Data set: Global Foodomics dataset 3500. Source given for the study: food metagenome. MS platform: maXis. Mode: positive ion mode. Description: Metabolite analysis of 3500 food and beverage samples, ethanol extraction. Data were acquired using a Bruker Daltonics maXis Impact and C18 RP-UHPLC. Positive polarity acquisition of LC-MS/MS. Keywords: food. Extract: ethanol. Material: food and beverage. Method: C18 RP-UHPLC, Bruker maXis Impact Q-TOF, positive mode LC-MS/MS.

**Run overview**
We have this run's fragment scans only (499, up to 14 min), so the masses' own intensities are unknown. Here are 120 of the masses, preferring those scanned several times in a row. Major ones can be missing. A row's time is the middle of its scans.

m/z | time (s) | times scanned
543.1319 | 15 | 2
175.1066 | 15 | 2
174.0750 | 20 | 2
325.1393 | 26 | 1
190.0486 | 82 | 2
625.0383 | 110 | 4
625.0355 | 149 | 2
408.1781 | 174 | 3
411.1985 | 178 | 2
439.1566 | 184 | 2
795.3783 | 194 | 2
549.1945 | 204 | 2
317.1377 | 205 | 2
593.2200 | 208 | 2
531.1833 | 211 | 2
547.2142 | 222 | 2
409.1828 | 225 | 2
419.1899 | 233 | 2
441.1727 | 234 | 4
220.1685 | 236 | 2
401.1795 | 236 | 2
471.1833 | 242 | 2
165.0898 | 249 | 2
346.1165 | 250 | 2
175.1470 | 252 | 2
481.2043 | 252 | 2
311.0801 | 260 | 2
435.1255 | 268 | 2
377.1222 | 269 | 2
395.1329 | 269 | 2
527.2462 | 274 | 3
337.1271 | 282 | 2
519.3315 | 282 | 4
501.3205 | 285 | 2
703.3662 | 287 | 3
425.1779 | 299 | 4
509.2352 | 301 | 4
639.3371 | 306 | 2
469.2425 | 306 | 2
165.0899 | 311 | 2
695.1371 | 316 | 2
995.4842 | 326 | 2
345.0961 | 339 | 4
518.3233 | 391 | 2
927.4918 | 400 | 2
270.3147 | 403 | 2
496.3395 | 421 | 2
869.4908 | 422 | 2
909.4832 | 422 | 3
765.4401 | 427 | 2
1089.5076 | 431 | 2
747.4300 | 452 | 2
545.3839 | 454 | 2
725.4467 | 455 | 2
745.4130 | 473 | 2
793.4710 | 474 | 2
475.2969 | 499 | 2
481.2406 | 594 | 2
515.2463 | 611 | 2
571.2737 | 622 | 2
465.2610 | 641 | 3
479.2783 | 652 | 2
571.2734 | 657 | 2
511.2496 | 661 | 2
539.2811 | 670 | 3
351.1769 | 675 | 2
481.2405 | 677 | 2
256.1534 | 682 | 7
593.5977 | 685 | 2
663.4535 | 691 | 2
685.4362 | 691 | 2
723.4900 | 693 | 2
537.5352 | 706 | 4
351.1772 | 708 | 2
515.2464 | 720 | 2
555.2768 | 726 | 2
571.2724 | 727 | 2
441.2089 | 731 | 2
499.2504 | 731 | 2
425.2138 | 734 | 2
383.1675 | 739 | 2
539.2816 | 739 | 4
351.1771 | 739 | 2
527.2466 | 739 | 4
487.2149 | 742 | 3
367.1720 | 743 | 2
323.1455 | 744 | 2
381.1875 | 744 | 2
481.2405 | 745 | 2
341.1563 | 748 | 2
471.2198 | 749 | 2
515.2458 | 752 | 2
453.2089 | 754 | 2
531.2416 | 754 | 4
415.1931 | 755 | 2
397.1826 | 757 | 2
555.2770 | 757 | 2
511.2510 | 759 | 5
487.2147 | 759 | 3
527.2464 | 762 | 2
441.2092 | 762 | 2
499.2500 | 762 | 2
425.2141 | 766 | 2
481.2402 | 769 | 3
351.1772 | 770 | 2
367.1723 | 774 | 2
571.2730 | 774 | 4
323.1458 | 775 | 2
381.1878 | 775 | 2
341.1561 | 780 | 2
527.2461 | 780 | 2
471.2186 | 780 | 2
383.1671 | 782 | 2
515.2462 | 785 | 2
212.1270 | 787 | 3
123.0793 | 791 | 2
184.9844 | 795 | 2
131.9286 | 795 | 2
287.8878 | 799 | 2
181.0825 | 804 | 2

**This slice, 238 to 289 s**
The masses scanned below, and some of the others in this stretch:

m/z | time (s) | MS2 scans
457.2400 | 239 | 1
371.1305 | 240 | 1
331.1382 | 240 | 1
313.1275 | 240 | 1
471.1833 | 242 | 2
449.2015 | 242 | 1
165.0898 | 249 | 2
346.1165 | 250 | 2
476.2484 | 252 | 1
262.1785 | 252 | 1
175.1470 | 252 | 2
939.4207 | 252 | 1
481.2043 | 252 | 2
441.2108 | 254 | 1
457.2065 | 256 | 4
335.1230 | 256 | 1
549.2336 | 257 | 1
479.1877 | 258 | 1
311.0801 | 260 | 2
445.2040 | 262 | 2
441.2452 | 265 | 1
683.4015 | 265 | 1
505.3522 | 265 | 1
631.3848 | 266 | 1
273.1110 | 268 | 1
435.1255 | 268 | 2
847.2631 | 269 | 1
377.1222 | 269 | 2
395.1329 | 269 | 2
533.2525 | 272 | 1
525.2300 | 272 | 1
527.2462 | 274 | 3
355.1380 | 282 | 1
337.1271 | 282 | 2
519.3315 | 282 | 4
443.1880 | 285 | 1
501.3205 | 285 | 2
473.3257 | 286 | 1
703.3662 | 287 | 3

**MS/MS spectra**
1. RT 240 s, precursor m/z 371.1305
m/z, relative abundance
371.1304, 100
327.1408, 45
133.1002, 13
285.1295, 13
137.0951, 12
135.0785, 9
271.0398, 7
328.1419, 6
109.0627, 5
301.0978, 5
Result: Likely formula C15H24O9 ([M+Na]+, ion C15H24NaO9+). This scan alone may not settle the call. (p = 0.87).
Assigned peaks:
- 133.1002 C10H13+
- 137.0951 C9H13O+
- 271.0398 C9H12NaO8+ (C6H12O lost)
- 327.1408 C14H24NaO7+ (CO2 lost)
- 371.1304 C15H24NaO9+ precursor
Possible structures for C15H24O9 [M+Na]+ (probability):
- CCC=CCCOC1OC(COC(=O)CC(=O)O)C(O)C(O)C1O: 0.37
- not listed: 0.63

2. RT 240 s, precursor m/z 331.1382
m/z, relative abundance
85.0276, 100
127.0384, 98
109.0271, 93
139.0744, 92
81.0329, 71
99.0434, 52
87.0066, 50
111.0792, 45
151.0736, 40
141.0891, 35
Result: The ion is C15H23O8+. (p = 0.99).
Assigned peaks:
- 81.0329 C5H5O+
- 85.0276 C4H5O2+
- 87.0066 C3H3O3+
- 99.0434 C5H7O2+
- 109.0271 C6H5O2+
- 111.0792 C7H11O+
- 127.0384 C6H7O3+
- 139.0744 C8H11O2+ (C7H12O6 lost)
- 141.0891 C8H13O2+ (C7H10O6 lost)
- 151.0736 C9H11O2+ (C6H12O6 lost)

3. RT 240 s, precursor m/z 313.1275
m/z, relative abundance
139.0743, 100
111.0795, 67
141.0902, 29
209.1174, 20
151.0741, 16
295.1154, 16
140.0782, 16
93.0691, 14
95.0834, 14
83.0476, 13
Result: The ion is C15H21O7+. (p = 0.99).
Assigned peaks:
- 83.0476 C5H7O+
- 93.0691 C7H9+
- 95.0834 C7H11+
- 111.0795 C7H11O+
- 139.0743 C8H11O2+ (C7H10O5 lost)
- 141.0902 C8H13O2+ (C7H8O5 lost)
- 151.0741 C9H11O2+ (C6H10O5 lost)
- 209.1174 C12H17O3+ (C3H4O4 lost)
- 295.1154 C15H19O6+ (H2O lost)

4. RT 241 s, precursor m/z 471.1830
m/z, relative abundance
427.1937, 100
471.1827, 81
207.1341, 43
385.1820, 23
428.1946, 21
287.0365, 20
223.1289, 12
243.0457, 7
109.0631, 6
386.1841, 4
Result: Likely formula C20H32O11 ([M+Na]+, ion C20H32NaO11+). (p = 0.93).
Assigned peaks:
- 427.1937 C19H32NaO9+ (CO2 lost)
- 471.1827 C20H32NaO11+ precursor

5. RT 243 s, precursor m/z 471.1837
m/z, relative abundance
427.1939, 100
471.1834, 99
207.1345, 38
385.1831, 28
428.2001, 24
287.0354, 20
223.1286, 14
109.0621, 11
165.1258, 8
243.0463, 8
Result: Likely formula C20H32O11 ([M+Na]+, ion C20H32NaO11+). (p = 0.87).
Assigned peaks:
- 165.1258 C11H17O+
- 427.1939 C19H32NaO9+ (CO2 lost)
- 471.1834 C20H32NaO11+ precursor

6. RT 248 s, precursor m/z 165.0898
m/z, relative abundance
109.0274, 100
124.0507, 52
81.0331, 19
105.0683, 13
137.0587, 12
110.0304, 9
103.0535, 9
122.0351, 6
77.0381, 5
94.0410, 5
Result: The ion is C10H13O2+. (p = 1.00).
Assigned peaks:
- 77.0381 C6H5+ (C4H8O2 lost)
- 81.0331 C5H5O+ (C5H8O lost)
- 103.0535 C8H7+ (C2H6O2 lost)
- 105.0683 C8H9+ (C2H4O2 lost)
- 109.0274 C6H5O2+ (C4H8 lost)

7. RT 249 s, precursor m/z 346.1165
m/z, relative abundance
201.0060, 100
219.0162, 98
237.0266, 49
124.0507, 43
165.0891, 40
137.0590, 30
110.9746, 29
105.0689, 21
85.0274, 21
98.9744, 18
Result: Candidate ion formulas, none certain: C11H26NO7P2+, score 0.26.

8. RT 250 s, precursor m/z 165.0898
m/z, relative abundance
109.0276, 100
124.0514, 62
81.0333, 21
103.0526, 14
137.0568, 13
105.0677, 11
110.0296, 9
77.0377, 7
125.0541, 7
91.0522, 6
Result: The ion is C10H13O2+. (p = 1.00). Likely class: Phenols.
Assigned peaks:
- 77.0377 C6H5+ (C4H8O2 lost)
- 81.0333 C5H5O+ (C5H8O lost)
- 91.0522 C7H7+ (C3H6O2 lost)
- 103.0526 C8H7+ (C2H6O2 lost)
- 105.0677 C8H9+ (C2H4O2 lost)
- 109.0276 C6H5O2+ (C4H8 lost)

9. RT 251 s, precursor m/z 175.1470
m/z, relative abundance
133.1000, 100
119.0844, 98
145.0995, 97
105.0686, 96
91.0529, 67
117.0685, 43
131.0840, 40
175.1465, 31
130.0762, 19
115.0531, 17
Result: The ion is C13H19+. (p = 0.99).
Assigned peaks:
- 91.0529 C7H7+ (C6H12 lost)
- 105.0686 C8H9+ (C5H10 lost)
- 117.0685 C9H9+ (C4H10 lost)
- 119.0844 C9H11+ (C4H8 lost)
- 131.0840 C10H11+ (C3H8 lost)
- 133.1000 C10H13+ (C3H6 lost)
- 145.0995 C11H13+ (C2H6 lost)
- 175.1465 C13H19+ precursor

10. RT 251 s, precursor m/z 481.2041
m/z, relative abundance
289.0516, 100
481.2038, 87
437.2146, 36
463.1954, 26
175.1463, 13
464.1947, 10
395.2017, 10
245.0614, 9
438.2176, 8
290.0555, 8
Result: Likely formula C22H34O10 ([M+Na]+, ion C22H34NaO10+). (p = 0.95).
Assigned peaks:
- 175.1463 C13H19+
- 395.2017 C19H32NaO7+ (C3H2O3 lost)
- 437.2146 C21H34NaO8+ (CO2 lost)
- 481.2038 C22H34NaO10+ precursor
Possible structures for C22H34O10 [M+Na]+ (probability):
- CC1=CC(O)CC(C)(C)C1C=CC(C)OC1OC(COC(=O)CC(=O)O)C(O)C(O)C1O (in silico): 0.10
- CC1=C(C=CC(C)O)C(C)(C)CC(OC2OC(COC(=O)CC(=O)O)C(O)C(O)C2O)C1 (in silico): 0.04
- not listed: 0.86

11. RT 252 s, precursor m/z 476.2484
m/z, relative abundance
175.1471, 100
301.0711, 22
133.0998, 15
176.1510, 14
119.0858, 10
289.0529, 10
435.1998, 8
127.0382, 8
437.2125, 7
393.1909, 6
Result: Elutes with scan 10, and the two masses fit one molecule, C22H34O10, as [M+Na]+ there and [M+NH4]+ here. So this ion is probably C22H38NO10+.
Assigned peaks:
- 119.0858 C9H11+
- 127.0382 C6H7O3+
- 133.0998 C10H13+
- 175.1471 C13H19+
- 289.0529 C11H13O9+ (C11H25NO lost)
- 393.1909 C21H29O7+

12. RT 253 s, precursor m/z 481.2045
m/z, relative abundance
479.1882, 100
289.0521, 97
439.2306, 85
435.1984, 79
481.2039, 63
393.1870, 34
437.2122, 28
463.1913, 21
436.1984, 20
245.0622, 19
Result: Likely formula C22H34O10 ([M+Na]+, ion C22H34NaO10+). This scan alone may not settle the call. (p = 0.88).
Assigned peaks:
- 435.1984 C21H32NaO8+ (CH2O2 lost)
- 437.2122 C21H34NaO8+ (CO2 lost)
- 463.1913 C22H32NaO9+ (H2O lost)
- 481.2039 C22H34NaO10+ precursor

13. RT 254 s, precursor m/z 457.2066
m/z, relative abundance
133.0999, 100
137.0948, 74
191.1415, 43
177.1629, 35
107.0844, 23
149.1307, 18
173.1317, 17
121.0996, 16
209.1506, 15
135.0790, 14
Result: Ion formula probably C22H33O10+. (p = 0.81).
Assigned peaks:
- 107.0844 C8H11+
- 121.0996 C9H13+
- 133.0999 C10H13+
- 135.0790 C9H11O+
- 137.0948 C9H13O+
- 149.1307 C11H17+
- 173.1317 C13H17+
- 177.1629 C13H21+
- 191.1415 C13H19O+
- 209.1506 C13H21O2+

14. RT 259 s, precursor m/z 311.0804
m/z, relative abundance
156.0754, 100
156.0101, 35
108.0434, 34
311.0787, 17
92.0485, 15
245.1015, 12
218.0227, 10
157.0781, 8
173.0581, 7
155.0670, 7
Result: [M+H]+ of C12H14N4O4S, probably Sulfadimethoxine, COc1cc(NS(=O)(=O)c2ccc(N)cc2)nc(OC)n1. (p = 0.79). Likely class: Benzene and substituted derivatives.
Assigned peaks:
- 92.0485 C6H6N+
- 108.0434 C6H6NO+
- 156.0101 C6H6NO2S+ (C6H9N3O2 lost)
- 156.0754 C6H10N3O2+ (C6H5NO2S lost)
- 245.1015 C12H13N4O2+ (H2O2S lost)
- 311.0787 C12H15N4O4S+ precursor
Possible structures for C12H14N4O4S [M+H]+ (probability):
- Sulfadimethoxine, COc1cc(NS(=O)(=O)c2ccc(N)cc2)nc(OC)n1: 0.79
- sulphamoprine, COc1cc(OC)nc(NS(=O)(=O)c2ccc(N)cc2)n1: 0.09
- Sulfadoxine, COc1ncnc(NS(=O)(=O)c2ccc(N)cc2)c1OC: 0.05
- not listed: 0.07

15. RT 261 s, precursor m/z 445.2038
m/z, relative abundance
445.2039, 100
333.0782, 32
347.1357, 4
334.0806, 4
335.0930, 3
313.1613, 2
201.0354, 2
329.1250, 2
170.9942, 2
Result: [M+Na]+ of C19H34O10; a weak lead is 1-Octen-3-yl primeveroside, C=CC(CCCCC)OC1OC(COC2OCC(O)C(O)C2O)C(O)C(O)C1O or something close to it. (p = 0.61).
Assigned peaks:
- 333.0782 C11H18NaO10+ (C8H16 lost)
- 445.2039 C19H34NaO10+ precursor
Possible structures for C19H34O10 [M+Na]+ (probability):
- 1-Octen-3-yl primeveroside, C=CC(CCCCC)OC1OC(COC2OCC(O)C(O)C2O)C(O)C(O)C1O: 0.32
- not listed: 0.68

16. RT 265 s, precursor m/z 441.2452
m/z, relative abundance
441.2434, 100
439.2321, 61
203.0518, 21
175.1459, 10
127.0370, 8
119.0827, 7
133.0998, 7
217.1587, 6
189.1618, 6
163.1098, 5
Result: The ion is C21H38NaO8+. This scan alone may not settle the call.

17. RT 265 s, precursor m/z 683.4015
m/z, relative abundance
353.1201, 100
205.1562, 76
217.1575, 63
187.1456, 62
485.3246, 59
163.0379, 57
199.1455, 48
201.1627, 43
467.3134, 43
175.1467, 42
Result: Ion formula probably C36H59O12+. (p = 0.79).
Assigned peaks:
- 163.0379 C9H7O3+
- 175.1467 C13H19+
- 187.1456 C14H19+
- 199.1455 C15H19+
- 201.1627 C15H21+
- 205.1562 C14H21O+
- 217.1575 C15H21O+
- 353.1201 C17H21O8+
- 467.3134 C23H47O9+

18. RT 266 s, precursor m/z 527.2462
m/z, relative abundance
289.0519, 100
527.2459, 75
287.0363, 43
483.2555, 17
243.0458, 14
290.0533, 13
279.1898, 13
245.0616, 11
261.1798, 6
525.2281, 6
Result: Likely formula C24H40O11 ([M+Na]+, ion C24H40NaO11+). (p = 0.85).
Assigned peaks:
- 483.2555 C23H40NaO9+ (CO2 lost)
- 527.2459 C24H40NaO11+ precursor

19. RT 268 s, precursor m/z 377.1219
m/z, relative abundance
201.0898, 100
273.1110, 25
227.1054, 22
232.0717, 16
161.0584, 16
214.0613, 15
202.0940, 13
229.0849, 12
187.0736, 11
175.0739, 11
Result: Likely formula C19H20O8 ([M+H]+, ion C19H21O8+). (p = 0.78).
Assigned peaks:
- 161.0584 C10H9O2+
- 175.0739 C11H11O2+
- 187.0736 C12H11O2+ (C7H10O6 lost)
- 201.0898 C13H13O2+ (C6H8O6 lost)
- 227.1054 C15H15O2+ (C4H6O6 lost)
- 229.0849 C14H13O3+ (C5H8O5 lost)
- 273.1110 C16H17O4+ (C3H4O4 lost)

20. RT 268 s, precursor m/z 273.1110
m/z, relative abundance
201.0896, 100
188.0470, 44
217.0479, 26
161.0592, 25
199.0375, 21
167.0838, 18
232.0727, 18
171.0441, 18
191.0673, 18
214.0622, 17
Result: [M+H]+ of C16H16O4, probably Eleutherin, COc1cccc2c1C(=O)C1=C(CC(C)OC1C)C2=O. (p = 0.87).
Assigned peaks:
- 161.0592 C10H9O2+ (C6H8O2 lost)
- 167.0838 C13H11+ (C3H6O4 lost)
- 171.0441 C11H7O2+ (C5H10O2 lost)
- 191.0673 C11H11O3+ (C5H6O lost)
- 199.0375 C12H7O3+ (C4H10O lost)
- 201.0896 C13H13O2+ (C3H4O2 lost)
- 217.0479 C12H9O4+ (C4H8 lost)
Possible structures for C16H16O4 [M+H]+ (probability):
- Eleutherin, COc1cccc2c1C(=O)C1=C(CC(C)OC1C)C2=O: 0.87
- COc1cccc2c1C(=O)C1CC3OC(C)CC31C2=O: 0.05
- not listed: 0.08

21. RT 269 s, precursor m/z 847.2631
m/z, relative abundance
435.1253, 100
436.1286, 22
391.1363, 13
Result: Likely formula C19H24O10 ([2M+Na]+, ion C38H48NaO20+). Another ion of the same compound would help confirm this. (p = 0.89)

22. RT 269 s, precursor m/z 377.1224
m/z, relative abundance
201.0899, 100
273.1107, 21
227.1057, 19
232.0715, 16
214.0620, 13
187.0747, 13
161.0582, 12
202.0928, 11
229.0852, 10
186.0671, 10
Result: Comes out with scan 21, and together they fit one molecule, C19H24O10, as [2M+Na]+ there and [M+H-2H2O]+ here. So this ion is probably C19H21O8+.
Assigned peaks:
- 161.0582 C10H9O2+
- 187.0747 C12H11O2+ (C7H10O6 lost)
- 201.0899 C13H13O2+ (C6H8O6 lost)
- 227.1057 C15H15O2+ (C4H6O6 lost)
- 229.0852 C14H13O3+ (C5H8O5 lost)
- 273.1107 C16H17O4+ (C3H4O4 lost)

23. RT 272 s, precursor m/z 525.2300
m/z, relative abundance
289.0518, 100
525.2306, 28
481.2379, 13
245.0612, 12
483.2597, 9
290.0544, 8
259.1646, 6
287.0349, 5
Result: Likely formula C24H38O11 ([M+Na]+, ion C24H38NaO11+). (p = 0.90).
Assigned peaks:
- 481.2379 C23H38NaO9+ (CO2 lost)

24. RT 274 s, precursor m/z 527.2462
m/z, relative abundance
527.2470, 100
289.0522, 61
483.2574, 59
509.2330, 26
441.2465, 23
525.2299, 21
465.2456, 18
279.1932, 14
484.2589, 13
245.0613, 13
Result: Likely formula C24H40O11 ([M+Na]+, ion C24H40NaO11+). This scan alone may not settle the call. (p = 0.90).
Assigned peaks:
- 465.2456 C23H38NaO8+ (CH2O3 lost)
- 483.2574 C23H40NaO9+ (CO2 lost)
- 509.2330 C24H38NaO10+ (H2O lost)
- 527.2470 C24H40NaO11+ precursor

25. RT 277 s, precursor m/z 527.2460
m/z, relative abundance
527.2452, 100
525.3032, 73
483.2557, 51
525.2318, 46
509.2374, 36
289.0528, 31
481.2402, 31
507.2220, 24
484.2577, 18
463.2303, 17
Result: The ion is C24H40NaO11+. This scan alone may not settle the call.

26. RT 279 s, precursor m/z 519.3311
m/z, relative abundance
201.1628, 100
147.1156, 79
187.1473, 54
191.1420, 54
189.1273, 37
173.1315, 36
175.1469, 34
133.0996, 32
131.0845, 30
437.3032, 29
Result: [M+H]+ of C30H46O7; a weak lead is CC1(C)CCC2(C(=O)O)CCC3(C)C(=CCC4C5(C)CC(O)C(O)C(C)(C(=O)O)C5CCC43C)C2C1O or something close to it. (p = 0.70).
Assigned peaks:
- 131.0845 C10H11+
- 133.0996 C10H13+
- 147.1156 C11H15+
- 173.1315 C13H17+
- 175.1469 C13H19+
- 187.1473 C14H19+
- 189.1273 C13H17O+
- 191.1420 C13H19O+
- 201.1628 C15H21+
- 437.3032 C29H41O3+

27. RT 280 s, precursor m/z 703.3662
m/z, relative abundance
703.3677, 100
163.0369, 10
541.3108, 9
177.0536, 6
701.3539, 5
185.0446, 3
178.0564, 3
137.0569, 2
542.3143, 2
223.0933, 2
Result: Likely formula C36H56O12 ([M+Na]+, ion C36H56NaO12+). This scan alone may not settle the call. (p = 0.91).
Assigned peaks:
- 177.0536 C10H9O3+
- 185.0446 C8H9O5+
- 703.3677 C36H56NaO12+ precursor

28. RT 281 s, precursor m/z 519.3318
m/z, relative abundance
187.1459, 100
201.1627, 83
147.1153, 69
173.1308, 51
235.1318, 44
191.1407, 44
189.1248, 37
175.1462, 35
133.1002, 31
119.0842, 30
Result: [M+H]+ of C30H46O7; a weak lead is CC1(C)CCC2(C(=O)O)CCC3(C)C(=CCC4C5(C)CC(O)C(O)C(C)(C(=O)O)C5CCC43C)C2C1O or something close to it. (p = 0.56).
Assigned peaks:
- 119.0842 C9H11+
- 133.1002 C10H13+
- 147.1153 C11H15+
- 173.1308 C13H17+
- 175.1462 C13H19+
- 187.1459 C14H19+
- 189.1248 C13H17O+
- 191.1407 C13H19O+
- 201.1627 C15H21+
- 235.1318 C14H19O3+

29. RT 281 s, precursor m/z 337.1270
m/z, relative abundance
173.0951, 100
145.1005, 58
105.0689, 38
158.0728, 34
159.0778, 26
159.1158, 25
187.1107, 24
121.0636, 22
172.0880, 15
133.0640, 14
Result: Likely formula C17H20O7 ([M+H]+, ion C17H21O7+). (p = 0.79).
Assigned peaks:
- 105.0689 C8H9+
- 121.0636 C8H9O+
- 133.0640 C9H9O+
- 145.1005 C11H13+ (C6H8O7 lost)
- 159.0778 C11H11O+ (C6H10O6 lost)
- 159.1158 C12H15+ (C5H6O7 lost)
- 173.0951 C12H13O+ (C5H8O6 lost)
- 187.1107 C13H15O+ (C4H6O6 lost)

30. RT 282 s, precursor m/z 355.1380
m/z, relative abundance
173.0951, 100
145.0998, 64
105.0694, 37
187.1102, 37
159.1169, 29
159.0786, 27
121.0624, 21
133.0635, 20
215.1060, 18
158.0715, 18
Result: Likely formula C17H22O8 ([M+H]+, ion C17H23O8+). (p = 0.82).
Assigned peaks:
- 105.0694 C8H9+
- 121.0624 C8H9O+
- 133.0635 C9H9O+
- 145.0998 C11H13+
- 159.0786 C11H11O+ (C6H12O7 lost)
- 159.1169 C12H15+ (C5H8O8 lost)
- 173.0951 C12H13O+ (C5H10O7 lost)
- 187.1102 C13H15O+ (C4H8O7 lost)
- 215.1060 C14H15O2+ (C3H8O6 lost)

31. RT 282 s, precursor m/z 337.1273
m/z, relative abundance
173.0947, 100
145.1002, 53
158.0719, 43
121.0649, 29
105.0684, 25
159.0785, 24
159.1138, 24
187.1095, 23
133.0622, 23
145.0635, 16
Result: Elutes with scan 30, and together they fit one molecule, C17H22O8, as [M+H]+ there and [M+H-H2O]+ here. That would make the ion C17H21O7+.
Assigned peaks:
- 105.0684 C8H9+
- 121.0649 C8H9O+
- 133.0622 C9H9O+
- 145.0635 C10H9O+ (C7H12O6 lost)
- 145.1002 C11H13+ (C6H8O7 lost)
- 159.0785 C11H11O+ (C6H10O6 lost)
- 159.1138 C12H15+ (C5H6O7 lost)
- 173.0947 C12H13O+ (C5H8O6 lost)
- 187.1095 C13H15O+ (C4H6O6 lost)

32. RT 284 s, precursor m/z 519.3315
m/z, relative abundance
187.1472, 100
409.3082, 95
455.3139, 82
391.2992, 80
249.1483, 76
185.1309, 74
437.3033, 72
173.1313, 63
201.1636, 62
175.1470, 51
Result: [M+H]+ of C30H46O7; a weak lead is CC1(C)CCC2(C(=O)O)CCC3(C)C(=CCC4C5(C)CC(O)C(O)C(C)(C(=O)O)C5CCC43C)C2C1O or something close to it. (p = 0.68).
Assigned peaks:
- 173.1313 C13H17+
- 175.1470 C13H19+
- 185.1309 C14H17+
- 187.1472 C14H19+
- 201.1636 C15H21+
- 249.1483 C15H21O3+
- 437.3033 C29H41O3+
- 455.3139 C29H43O4+ (CH2O2 + H2O lost)
Possible structures for C30H46O7 [M+H]+ (probability):
- CC1(C)CCC2(C(=O)O)CCC3(C)C(=CCC4C5(C)CC(O)C(O)C(C)(C(=O)O)C5CCC43C)C2C1O: 0.11
- Corosin, CC1CCC2(C(=O)O)CCC3(C)C(=CCC4C5(C)CC(O)C(O)C(C)(C(=O)O)C5CCC43C)C2C1(C)O: 0.04
- not listed: 0.85

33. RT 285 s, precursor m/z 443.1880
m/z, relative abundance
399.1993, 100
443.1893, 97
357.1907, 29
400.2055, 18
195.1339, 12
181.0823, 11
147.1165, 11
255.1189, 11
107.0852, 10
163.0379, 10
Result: Neutral losses: CO2 to 399.1993. Small ions: 107.0852 C8H11+.

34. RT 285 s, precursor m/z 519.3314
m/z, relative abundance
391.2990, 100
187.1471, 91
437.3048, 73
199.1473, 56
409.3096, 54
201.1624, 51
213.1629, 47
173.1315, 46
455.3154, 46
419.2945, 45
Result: [M+H]+ of C30H46O7; a weak lead is CC1(C)CCC2(C(=O)O)CCC3(C)C(=CCC4C5(C)CC(O)C(O)C(C)(C(=O)O)C5CCC43C)C2C1O or something close to it. (p = 0.68). Likely class: Prenol lipids.
Assigned peaks:
- 173.1315 C13H17+
- 187.1471 C14H19+
- 199.1473 C15H19+
- 201.1624 C15H21+
- 213.1629 C16H21+
- 437.3048 C29H41O3+
- 455.3154 C29H43O4+ (CH2O2 + H2O lost)
Possible structures for C30H46O7 [M+H]+ (probability):
- CC1(C)CCC2(C(=O)O)CCC3(C)C(=CCC4C5(C)CC(O)C(O)C(C)(C(=O)O)C5CCC43C)C2C1O: 0.11
- Corosin, CC1CCC2(C(=O)O)CCC3(C)C(=CCC4C5(C)CC(O)C(O)C(C)(C(=O)O)C5CCC43C)C2C1(C)O: 0.04
- not listed: 0.85

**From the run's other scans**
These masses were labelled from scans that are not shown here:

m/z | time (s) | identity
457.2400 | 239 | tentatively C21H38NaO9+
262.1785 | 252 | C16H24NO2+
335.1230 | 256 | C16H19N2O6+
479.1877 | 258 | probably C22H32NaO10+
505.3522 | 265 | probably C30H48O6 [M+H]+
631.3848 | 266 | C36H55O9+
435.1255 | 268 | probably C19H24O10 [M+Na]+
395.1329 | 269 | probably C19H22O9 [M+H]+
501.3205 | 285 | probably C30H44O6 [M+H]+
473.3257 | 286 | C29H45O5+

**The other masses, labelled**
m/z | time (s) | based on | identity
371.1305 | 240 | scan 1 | probably C15H24O9 [M+Na]+
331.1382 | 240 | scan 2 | C15H23O8+
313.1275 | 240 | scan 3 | C15H21O7+
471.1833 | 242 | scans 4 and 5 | probably C20H32O11 [M+Na]+
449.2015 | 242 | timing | probably [M+H]+ of the molecule that gives 471.1833 (C20H32O11)
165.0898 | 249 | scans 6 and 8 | C10H13O2+
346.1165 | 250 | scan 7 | no label
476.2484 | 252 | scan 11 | probably C22H34O10 [M+NH4]+
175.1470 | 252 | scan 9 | C13H19+
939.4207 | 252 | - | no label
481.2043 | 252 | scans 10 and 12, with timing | probably [M+Na]+ of the molecule that gives 476.2484 (C22H34O10)
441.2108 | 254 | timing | probably [M+H-H2O]+ of the molecule that gives 476.2484 (C22H34O10)
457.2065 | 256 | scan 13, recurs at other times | tentatively C22H33O10+ (perhaps background, or a peak's tail)
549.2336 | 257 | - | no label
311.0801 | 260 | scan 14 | likely Sulfadimethoxine, C12H14N4O4S [M+H]+, often an added standard
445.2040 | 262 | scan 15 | tentatively 1-Octen-3-yl primeveroside or an isomer, C19H34O10 [M+Na]+
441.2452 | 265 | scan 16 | probably C21H38NaO8+
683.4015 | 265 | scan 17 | tentatively C36H59O12+
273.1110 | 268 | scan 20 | likely Eleutherin, C16H16O4 [M+H]+
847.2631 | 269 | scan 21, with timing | probably [2M+Na]+ of the molecule that gives 435.1255 (C19H24O10)
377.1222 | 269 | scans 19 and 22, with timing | probably [M+H-H2O]+ of the molecule that gives 395.1329 (C19H22O9)
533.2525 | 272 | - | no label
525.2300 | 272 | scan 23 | probably C24H38O11 [M+Na]+
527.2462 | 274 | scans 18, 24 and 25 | probably C24H40O11 [M+Na]+
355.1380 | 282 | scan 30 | probably C17H22O8 [M+H]+
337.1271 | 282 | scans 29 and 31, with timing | probably [M+H-H2O]+ of the molecule that gives 355.1380 (C17H22O8)
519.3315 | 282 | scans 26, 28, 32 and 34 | tentatively CC1(C)CCC2(C(=O)O)CCC3(C)C(=CCC4C5(C)CC(O)C(O)C(C)(C(=O)O)C5CCC43C)C2C1O or an isomer, C30H46O7 [M+H]+
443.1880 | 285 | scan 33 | no label
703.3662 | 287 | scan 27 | probably C36H56O12 [M+Na]+

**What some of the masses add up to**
- At 242 s, 2 masses probably come from one molecule, C20H32O11: 471.1833 [M+Na]+ and 449.2015 [M+H]+.
- At 252 s, 3 masses probably come from one molecule, C22H34O10: 476.2484 [M+NH4]+, 481.2043 [M+Na]+ and 441.2108 [M+H-H2O]+.
- At 268 s, 2 masses probably come from one molecule, C19H24O10: 435.1255 [M+Na]+ and 847.2631 [2M+Na]+.
- At 269 s, 2 masses probably come from one molecule, C19H22O9: 395.1329 [M+H]+ and 377.1222 [M+H-H2O]+.
- At 282 s, 2 masses probably come from one molecule, C17H22O8: 355.1380 [M+H]+ and 337.1271 [M+H-H2O]+.